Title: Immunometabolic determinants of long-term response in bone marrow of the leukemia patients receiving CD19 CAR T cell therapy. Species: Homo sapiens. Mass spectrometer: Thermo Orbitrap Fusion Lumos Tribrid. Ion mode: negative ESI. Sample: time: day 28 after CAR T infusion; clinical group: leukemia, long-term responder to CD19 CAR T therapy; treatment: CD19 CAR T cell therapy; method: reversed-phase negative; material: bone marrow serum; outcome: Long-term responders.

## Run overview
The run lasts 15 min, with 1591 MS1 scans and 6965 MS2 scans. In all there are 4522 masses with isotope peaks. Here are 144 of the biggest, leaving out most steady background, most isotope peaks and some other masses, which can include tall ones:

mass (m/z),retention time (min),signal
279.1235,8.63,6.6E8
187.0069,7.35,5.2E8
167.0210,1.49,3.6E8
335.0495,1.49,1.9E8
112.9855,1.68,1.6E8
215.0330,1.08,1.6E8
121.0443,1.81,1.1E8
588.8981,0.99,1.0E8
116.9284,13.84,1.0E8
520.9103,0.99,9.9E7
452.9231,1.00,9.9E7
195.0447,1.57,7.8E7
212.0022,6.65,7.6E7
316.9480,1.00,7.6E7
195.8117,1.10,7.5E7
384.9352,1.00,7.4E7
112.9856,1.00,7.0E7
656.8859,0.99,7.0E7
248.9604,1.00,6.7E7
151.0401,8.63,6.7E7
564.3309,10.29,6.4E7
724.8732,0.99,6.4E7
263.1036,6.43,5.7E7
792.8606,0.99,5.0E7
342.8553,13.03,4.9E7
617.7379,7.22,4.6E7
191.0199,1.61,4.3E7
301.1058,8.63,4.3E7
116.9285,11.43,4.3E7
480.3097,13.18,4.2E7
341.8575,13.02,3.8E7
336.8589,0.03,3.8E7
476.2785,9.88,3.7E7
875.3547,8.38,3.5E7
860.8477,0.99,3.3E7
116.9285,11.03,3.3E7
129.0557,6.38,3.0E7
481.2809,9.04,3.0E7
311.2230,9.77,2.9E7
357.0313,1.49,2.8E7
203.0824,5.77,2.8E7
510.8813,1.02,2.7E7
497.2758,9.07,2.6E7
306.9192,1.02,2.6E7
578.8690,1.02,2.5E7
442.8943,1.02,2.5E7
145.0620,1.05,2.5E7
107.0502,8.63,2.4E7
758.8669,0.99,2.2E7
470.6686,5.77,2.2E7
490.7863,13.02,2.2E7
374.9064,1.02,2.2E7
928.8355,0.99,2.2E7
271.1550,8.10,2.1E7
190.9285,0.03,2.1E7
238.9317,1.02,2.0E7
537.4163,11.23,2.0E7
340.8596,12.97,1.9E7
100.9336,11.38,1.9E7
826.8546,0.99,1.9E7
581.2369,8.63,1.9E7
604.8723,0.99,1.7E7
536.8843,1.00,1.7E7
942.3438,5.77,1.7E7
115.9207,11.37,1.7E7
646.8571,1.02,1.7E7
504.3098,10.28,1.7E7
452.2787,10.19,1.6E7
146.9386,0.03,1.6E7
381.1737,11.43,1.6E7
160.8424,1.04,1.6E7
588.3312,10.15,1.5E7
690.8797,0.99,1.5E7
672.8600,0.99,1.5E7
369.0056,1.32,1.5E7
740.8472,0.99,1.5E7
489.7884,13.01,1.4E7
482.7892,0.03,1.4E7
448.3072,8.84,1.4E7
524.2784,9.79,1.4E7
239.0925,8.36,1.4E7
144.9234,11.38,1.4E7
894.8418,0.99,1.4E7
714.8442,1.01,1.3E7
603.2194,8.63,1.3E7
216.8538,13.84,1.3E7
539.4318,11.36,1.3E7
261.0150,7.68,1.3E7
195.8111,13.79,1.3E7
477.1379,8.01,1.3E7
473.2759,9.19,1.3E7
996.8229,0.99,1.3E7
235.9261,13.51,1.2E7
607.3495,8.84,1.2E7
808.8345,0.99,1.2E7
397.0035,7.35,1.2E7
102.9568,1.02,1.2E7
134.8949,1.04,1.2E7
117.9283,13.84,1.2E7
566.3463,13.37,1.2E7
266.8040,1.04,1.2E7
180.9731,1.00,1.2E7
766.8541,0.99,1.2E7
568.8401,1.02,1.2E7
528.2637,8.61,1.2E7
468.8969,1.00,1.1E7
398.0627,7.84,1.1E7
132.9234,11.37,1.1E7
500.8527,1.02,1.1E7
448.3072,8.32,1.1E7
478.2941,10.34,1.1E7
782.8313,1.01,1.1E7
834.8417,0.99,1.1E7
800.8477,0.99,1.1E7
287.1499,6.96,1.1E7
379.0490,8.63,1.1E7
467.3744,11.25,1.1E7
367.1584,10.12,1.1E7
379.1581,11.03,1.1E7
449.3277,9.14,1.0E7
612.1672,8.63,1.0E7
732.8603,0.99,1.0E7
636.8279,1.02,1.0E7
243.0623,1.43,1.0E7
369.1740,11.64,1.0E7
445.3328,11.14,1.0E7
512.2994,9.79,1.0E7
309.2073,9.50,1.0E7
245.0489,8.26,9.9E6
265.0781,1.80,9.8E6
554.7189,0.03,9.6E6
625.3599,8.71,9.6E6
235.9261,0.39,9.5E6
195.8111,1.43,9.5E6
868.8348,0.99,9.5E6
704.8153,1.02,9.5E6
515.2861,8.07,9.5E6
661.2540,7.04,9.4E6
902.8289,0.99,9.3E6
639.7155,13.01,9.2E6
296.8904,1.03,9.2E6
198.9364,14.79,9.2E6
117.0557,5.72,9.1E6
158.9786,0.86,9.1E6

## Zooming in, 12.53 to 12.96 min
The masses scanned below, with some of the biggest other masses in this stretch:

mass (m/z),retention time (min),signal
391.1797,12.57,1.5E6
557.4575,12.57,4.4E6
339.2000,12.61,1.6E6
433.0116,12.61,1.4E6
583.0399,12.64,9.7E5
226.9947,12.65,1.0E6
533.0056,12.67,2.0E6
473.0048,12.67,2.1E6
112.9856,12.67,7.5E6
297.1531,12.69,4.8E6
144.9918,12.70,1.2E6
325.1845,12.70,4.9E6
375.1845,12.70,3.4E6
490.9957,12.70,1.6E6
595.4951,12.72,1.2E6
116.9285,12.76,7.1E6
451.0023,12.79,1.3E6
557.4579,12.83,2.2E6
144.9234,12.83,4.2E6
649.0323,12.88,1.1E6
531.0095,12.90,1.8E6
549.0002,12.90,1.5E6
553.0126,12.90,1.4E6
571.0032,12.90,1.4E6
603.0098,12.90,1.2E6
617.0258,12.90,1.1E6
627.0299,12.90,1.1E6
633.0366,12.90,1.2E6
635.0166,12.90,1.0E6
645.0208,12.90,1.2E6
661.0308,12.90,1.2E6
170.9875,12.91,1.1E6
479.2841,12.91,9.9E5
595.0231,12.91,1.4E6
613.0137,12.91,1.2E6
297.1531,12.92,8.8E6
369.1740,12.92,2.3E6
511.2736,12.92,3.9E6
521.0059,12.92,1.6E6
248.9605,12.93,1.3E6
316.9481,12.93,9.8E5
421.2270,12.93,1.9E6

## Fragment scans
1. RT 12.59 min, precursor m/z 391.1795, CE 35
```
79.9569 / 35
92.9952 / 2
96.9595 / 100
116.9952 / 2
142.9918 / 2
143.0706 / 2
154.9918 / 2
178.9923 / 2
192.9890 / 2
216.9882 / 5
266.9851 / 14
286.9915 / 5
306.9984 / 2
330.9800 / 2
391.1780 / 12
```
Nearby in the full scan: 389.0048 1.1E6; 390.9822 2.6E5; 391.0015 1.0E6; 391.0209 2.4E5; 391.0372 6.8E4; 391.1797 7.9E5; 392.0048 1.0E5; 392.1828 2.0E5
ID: Candidate ion formulas, none certain: C18H31O7S-, score 0.14. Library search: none. The spectrum may be mixed.

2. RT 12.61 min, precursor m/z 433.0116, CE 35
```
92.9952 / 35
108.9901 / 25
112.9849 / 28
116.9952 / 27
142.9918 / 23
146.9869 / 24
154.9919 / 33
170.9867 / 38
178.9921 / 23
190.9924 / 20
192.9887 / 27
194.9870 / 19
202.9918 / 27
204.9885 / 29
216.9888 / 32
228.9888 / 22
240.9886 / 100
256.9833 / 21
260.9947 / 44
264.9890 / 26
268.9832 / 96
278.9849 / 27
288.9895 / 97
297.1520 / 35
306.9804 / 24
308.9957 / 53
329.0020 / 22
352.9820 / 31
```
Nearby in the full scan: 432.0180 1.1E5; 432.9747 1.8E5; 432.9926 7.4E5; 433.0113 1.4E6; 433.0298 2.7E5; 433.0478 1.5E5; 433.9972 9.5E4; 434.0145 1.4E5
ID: Reads as metal adduct ion.

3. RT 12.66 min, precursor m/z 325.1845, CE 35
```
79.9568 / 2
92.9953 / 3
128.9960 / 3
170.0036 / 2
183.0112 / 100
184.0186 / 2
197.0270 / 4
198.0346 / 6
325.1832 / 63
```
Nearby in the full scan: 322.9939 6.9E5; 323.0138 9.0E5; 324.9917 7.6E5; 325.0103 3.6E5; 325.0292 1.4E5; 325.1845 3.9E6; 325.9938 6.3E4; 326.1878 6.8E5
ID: [M-H]- of C18H30O3S; a weak lead is 4-dodecan-6-ylbenzenesulfonic acid, CCCCCCC(CCCCC)c1ccc(S(=O)(=O)O)cc1 or something close to it. Likely class: Benzene and substituted derivatives.
Peaks:
325.1832: C18H29O3S- (precursor)
183.0112: C8H7O3S- (C10H22 lost)

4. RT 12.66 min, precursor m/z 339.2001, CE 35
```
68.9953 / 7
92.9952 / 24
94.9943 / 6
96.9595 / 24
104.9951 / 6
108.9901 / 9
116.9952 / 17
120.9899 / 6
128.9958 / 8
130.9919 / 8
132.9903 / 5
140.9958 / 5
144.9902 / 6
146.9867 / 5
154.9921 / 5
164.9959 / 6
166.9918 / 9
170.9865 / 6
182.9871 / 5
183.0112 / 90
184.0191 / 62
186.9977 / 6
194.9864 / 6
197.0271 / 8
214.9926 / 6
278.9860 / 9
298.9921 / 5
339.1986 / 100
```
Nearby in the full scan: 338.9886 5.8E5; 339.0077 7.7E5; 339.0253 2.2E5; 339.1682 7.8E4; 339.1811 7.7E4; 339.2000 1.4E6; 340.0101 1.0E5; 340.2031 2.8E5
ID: Tentative composition C19H31O3S-. The spectrum may be mixed.
Peaks:
339.1986: C19H31O3S- (precursor)
197.0271: C9H9O3S- (C10H22 lost)
184.0191: C8H8O3S-•
183.0112: C8H7O3S- (C11H24 lost)
Chance of each structure for C19H32O3S [M-H]-:
4-tridecylbenzenesulfonic acid, CCCCCCCCCCCCCc1ccc(S(=O)(=O)O)cc1, p=0.21
not listed, p=0.79

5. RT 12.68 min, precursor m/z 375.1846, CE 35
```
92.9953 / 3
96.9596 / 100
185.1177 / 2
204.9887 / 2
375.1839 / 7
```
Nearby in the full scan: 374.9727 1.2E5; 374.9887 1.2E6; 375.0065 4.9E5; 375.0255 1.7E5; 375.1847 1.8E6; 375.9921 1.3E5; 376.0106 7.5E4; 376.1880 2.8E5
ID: Tentative composition C18H31O6S-. The spectrum may be mixed.
Peaks:
375.1839: C18H31O6S- (precursor)
96.9596: HO4S-

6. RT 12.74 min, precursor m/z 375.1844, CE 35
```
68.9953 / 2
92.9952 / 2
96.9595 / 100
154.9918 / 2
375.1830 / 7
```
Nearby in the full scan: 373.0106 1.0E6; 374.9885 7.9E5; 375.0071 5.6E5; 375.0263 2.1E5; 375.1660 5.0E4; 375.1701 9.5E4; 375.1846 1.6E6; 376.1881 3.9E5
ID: Tentative composition C18H31O6S-. The spectrum may be mixed.
Peaks:
375.1830: C18H31O6S- (precursor)
96.9595: HO4S-

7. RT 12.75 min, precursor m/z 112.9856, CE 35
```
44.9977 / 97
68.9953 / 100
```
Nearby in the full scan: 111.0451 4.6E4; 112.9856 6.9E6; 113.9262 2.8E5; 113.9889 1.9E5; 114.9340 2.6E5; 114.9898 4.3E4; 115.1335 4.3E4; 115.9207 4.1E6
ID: Likely Trifluoroacetic acid, O=C(O)C(F)(F)F (C2HF3O2, [M-H]-).
Peaks:
68.9953: CF3- (CO2 lost)
Chance of each structure for C2HF3O2 [M-H]-:
Trifluoroacetic acid, O=C(O)C(F)(F)F, p=0.81
not listed, p=0.19

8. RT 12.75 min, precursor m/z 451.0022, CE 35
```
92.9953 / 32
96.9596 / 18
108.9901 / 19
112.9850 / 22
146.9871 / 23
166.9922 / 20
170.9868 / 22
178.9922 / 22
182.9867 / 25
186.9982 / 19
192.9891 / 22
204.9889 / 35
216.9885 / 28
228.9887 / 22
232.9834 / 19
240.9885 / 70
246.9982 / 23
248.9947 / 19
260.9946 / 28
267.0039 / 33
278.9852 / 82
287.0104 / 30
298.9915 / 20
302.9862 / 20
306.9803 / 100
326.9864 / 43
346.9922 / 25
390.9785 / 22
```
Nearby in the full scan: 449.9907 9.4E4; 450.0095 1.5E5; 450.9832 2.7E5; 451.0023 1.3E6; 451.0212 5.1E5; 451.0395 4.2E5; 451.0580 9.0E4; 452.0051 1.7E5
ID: Neutral losses: C2H4O2 to 390.9785. No formula scored well. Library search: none.

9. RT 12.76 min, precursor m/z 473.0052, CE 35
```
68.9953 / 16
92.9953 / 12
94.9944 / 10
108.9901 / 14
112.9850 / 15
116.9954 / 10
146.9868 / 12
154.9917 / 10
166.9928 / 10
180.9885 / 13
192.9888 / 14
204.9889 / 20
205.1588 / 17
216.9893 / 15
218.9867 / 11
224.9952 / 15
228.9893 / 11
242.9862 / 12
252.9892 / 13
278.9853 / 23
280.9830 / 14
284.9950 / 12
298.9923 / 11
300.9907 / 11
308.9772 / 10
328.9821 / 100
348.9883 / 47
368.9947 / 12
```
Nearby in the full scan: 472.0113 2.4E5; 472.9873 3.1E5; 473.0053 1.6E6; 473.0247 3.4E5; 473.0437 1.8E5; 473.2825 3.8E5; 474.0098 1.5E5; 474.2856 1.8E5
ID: No formula scored well. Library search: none.

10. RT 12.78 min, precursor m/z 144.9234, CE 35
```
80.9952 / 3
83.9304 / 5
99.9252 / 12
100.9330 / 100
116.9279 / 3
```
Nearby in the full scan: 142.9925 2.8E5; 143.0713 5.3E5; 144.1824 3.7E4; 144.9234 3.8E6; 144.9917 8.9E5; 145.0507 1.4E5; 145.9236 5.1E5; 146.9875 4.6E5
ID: Reads as inorganic or metal-containing ion.

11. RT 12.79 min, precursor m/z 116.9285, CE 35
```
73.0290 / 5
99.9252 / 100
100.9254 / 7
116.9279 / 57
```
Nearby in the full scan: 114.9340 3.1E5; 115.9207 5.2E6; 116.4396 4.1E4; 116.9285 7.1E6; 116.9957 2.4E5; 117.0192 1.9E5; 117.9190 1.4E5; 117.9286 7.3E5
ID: Reads as inorganic or metal-containing ion. This scan alone may not settle the call.

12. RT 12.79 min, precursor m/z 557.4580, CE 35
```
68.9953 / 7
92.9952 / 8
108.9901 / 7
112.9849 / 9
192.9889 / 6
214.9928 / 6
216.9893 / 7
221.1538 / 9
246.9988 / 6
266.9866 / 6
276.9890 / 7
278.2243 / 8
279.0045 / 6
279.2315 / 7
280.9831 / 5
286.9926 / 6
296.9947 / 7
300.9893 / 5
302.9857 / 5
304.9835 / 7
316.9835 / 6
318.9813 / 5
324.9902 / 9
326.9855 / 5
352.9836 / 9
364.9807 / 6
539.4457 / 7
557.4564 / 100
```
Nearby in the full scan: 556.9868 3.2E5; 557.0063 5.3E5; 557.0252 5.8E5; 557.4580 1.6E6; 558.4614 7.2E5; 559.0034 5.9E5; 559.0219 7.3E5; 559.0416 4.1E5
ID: Tentative composition C36H61O4-. The spectrum may be mixed.

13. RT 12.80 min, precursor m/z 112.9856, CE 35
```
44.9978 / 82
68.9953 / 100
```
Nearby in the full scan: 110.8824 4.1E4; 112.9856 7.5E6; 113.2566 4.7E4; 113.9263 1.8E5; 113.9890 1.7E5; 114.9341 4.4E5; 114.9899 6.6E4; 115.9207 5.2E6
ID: Likely Trifluoroacetic acid, O=C(O)C(F)(F)F (C2HF3O2, [M-H]-). Likely class: Carboxylic acids and derivatives.
Peaks:
68.9953: CF3- (CO2 lost)
Chance of each structure for C2HF3O2 [M-H]-:
Trifluoroacetic acid, O=C(O)C(F)(F)F, p=0.81
not listed, p=0.19

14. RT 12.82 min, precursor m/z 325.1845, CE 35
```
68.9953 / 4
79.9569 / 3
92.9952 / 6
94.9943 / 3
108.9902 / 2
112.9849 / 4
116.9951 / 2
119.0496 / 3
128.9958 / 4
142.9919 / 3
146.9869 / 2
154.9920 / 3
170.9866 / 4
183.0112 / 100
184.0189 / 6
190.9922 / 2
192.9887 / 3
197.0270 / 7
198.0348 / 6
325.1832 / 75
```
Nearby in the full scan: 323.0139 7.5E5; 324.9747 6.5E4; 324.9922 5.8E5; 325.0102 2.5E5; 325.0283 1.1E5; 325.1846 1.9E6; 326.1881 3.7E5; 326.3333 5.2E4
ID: Ion C18H29O3S-, likely [M-H]- of C18H30O3S; structure open. This scan alone may not settle the call.
Peaks:
325.1832: C18H29O3S- (precursor)
197.0270: C9H9O3S- (C9H20 lost)
183.0112: C8H7O3S- (C10H22 lost)

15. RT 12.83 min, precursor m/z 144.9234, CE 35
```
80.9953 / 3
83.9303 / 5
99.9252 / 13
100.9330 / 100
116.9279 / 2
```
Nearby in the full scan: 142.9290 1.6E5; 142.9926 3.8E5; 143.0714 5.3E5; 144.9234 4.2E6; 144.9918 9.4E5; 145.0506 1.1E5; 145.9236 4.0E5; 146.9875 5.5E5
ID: Reads as inorganic or metal-containing ion.

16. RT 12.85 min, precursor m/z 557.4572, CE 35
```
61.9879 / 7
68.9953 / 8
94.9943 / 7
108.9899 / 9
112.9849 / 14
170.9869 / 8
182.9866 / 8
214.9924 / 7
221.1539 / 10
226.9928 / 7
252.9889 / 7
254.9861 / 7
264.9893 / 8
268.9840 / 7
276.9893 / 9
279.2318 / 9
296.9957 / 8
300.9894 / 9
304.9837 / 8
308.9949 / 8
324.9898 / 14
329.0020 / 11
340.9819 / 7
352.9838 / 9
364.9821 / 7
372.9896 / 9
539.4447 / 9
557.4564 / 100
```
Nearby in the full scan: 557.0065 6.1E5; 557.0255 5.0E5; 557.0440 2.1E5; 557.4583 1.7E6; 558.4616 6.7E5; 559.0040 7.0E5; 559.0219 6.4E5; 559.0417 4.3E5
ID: Composition C36H61O4-; not identified further. This scan alone may not settle the call. The spectrum may be mixed.

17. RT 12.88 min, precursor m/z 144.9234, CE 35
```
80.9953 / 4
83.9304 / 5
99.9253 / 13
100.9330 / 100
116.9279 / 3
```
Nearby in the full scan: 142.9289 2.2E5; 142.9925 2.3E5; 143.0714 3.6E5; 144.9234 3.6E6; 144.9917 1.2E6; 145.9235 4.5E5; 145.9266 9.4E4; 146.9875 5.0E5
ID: Reads as inorganic or metal-containing ion.

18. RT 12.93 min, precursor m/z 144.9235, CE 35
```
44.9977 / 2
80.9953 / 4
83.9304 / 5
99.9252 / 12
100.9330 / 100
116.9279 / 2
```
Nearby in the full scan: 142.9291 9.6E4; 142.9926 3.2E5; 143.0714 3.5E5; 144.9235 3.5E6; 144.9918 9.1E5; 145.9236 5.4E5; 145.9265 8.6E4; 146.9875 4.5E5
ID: Reads as inorganic or metal-containing ion.

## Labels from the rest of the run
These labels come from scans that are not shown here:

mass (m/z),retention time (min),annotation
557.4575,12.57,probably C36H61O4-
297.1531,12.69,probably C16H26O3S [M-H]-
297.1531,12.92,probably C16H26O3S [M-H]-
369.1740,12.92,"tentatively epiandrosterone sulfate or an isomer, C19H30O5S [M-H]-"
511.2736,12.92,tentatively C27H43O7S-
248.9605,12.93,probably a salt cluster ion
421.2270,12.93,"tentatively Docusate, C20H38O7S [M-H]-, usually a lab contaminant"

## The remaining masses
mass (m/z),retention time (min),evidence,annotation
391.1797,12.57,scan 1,no label
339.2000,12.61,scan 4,tentatively C19H31O3S- (the spectrum may be mixed)
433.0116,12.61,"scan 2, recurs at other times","probably a metal adduct ion (perhaps background, or a peak's tail)"
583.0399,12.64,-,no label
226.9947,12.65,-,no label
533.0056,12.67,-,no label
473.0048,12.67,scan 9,no label
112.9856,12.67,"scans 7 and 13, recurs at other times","likely Trifluoroacetic acid, C2HF3O2 [M-H]-, usually a lab contaminant (perhaps background, or a peak's tail)"
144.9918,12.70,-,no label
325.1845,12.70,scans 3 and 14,"tentatively 4-dodecan-6-ylbenzenesulfonic acid or an isomer, C18H30O3S [M-H]-, usually a lab contaminant"
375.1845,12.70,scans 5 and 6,tentatively C18H31O6S- (the spectrum may be mixed)
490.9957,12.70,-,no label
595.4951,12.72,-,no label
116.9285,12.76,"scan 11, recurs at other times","probably an inorganic or metal-containing ion (perhaps background, or a peak's tail)"
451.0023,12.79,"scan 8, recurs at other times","no label (perhaps background, or a peak's tail)"
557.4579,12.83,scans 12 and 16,tentatively C36H61O4- (the spectrum may be mixed)
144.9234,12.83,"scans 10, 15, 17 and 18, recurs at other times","probably an inorganic or metal-containing ion (perhaps background, or a peak's tail)"
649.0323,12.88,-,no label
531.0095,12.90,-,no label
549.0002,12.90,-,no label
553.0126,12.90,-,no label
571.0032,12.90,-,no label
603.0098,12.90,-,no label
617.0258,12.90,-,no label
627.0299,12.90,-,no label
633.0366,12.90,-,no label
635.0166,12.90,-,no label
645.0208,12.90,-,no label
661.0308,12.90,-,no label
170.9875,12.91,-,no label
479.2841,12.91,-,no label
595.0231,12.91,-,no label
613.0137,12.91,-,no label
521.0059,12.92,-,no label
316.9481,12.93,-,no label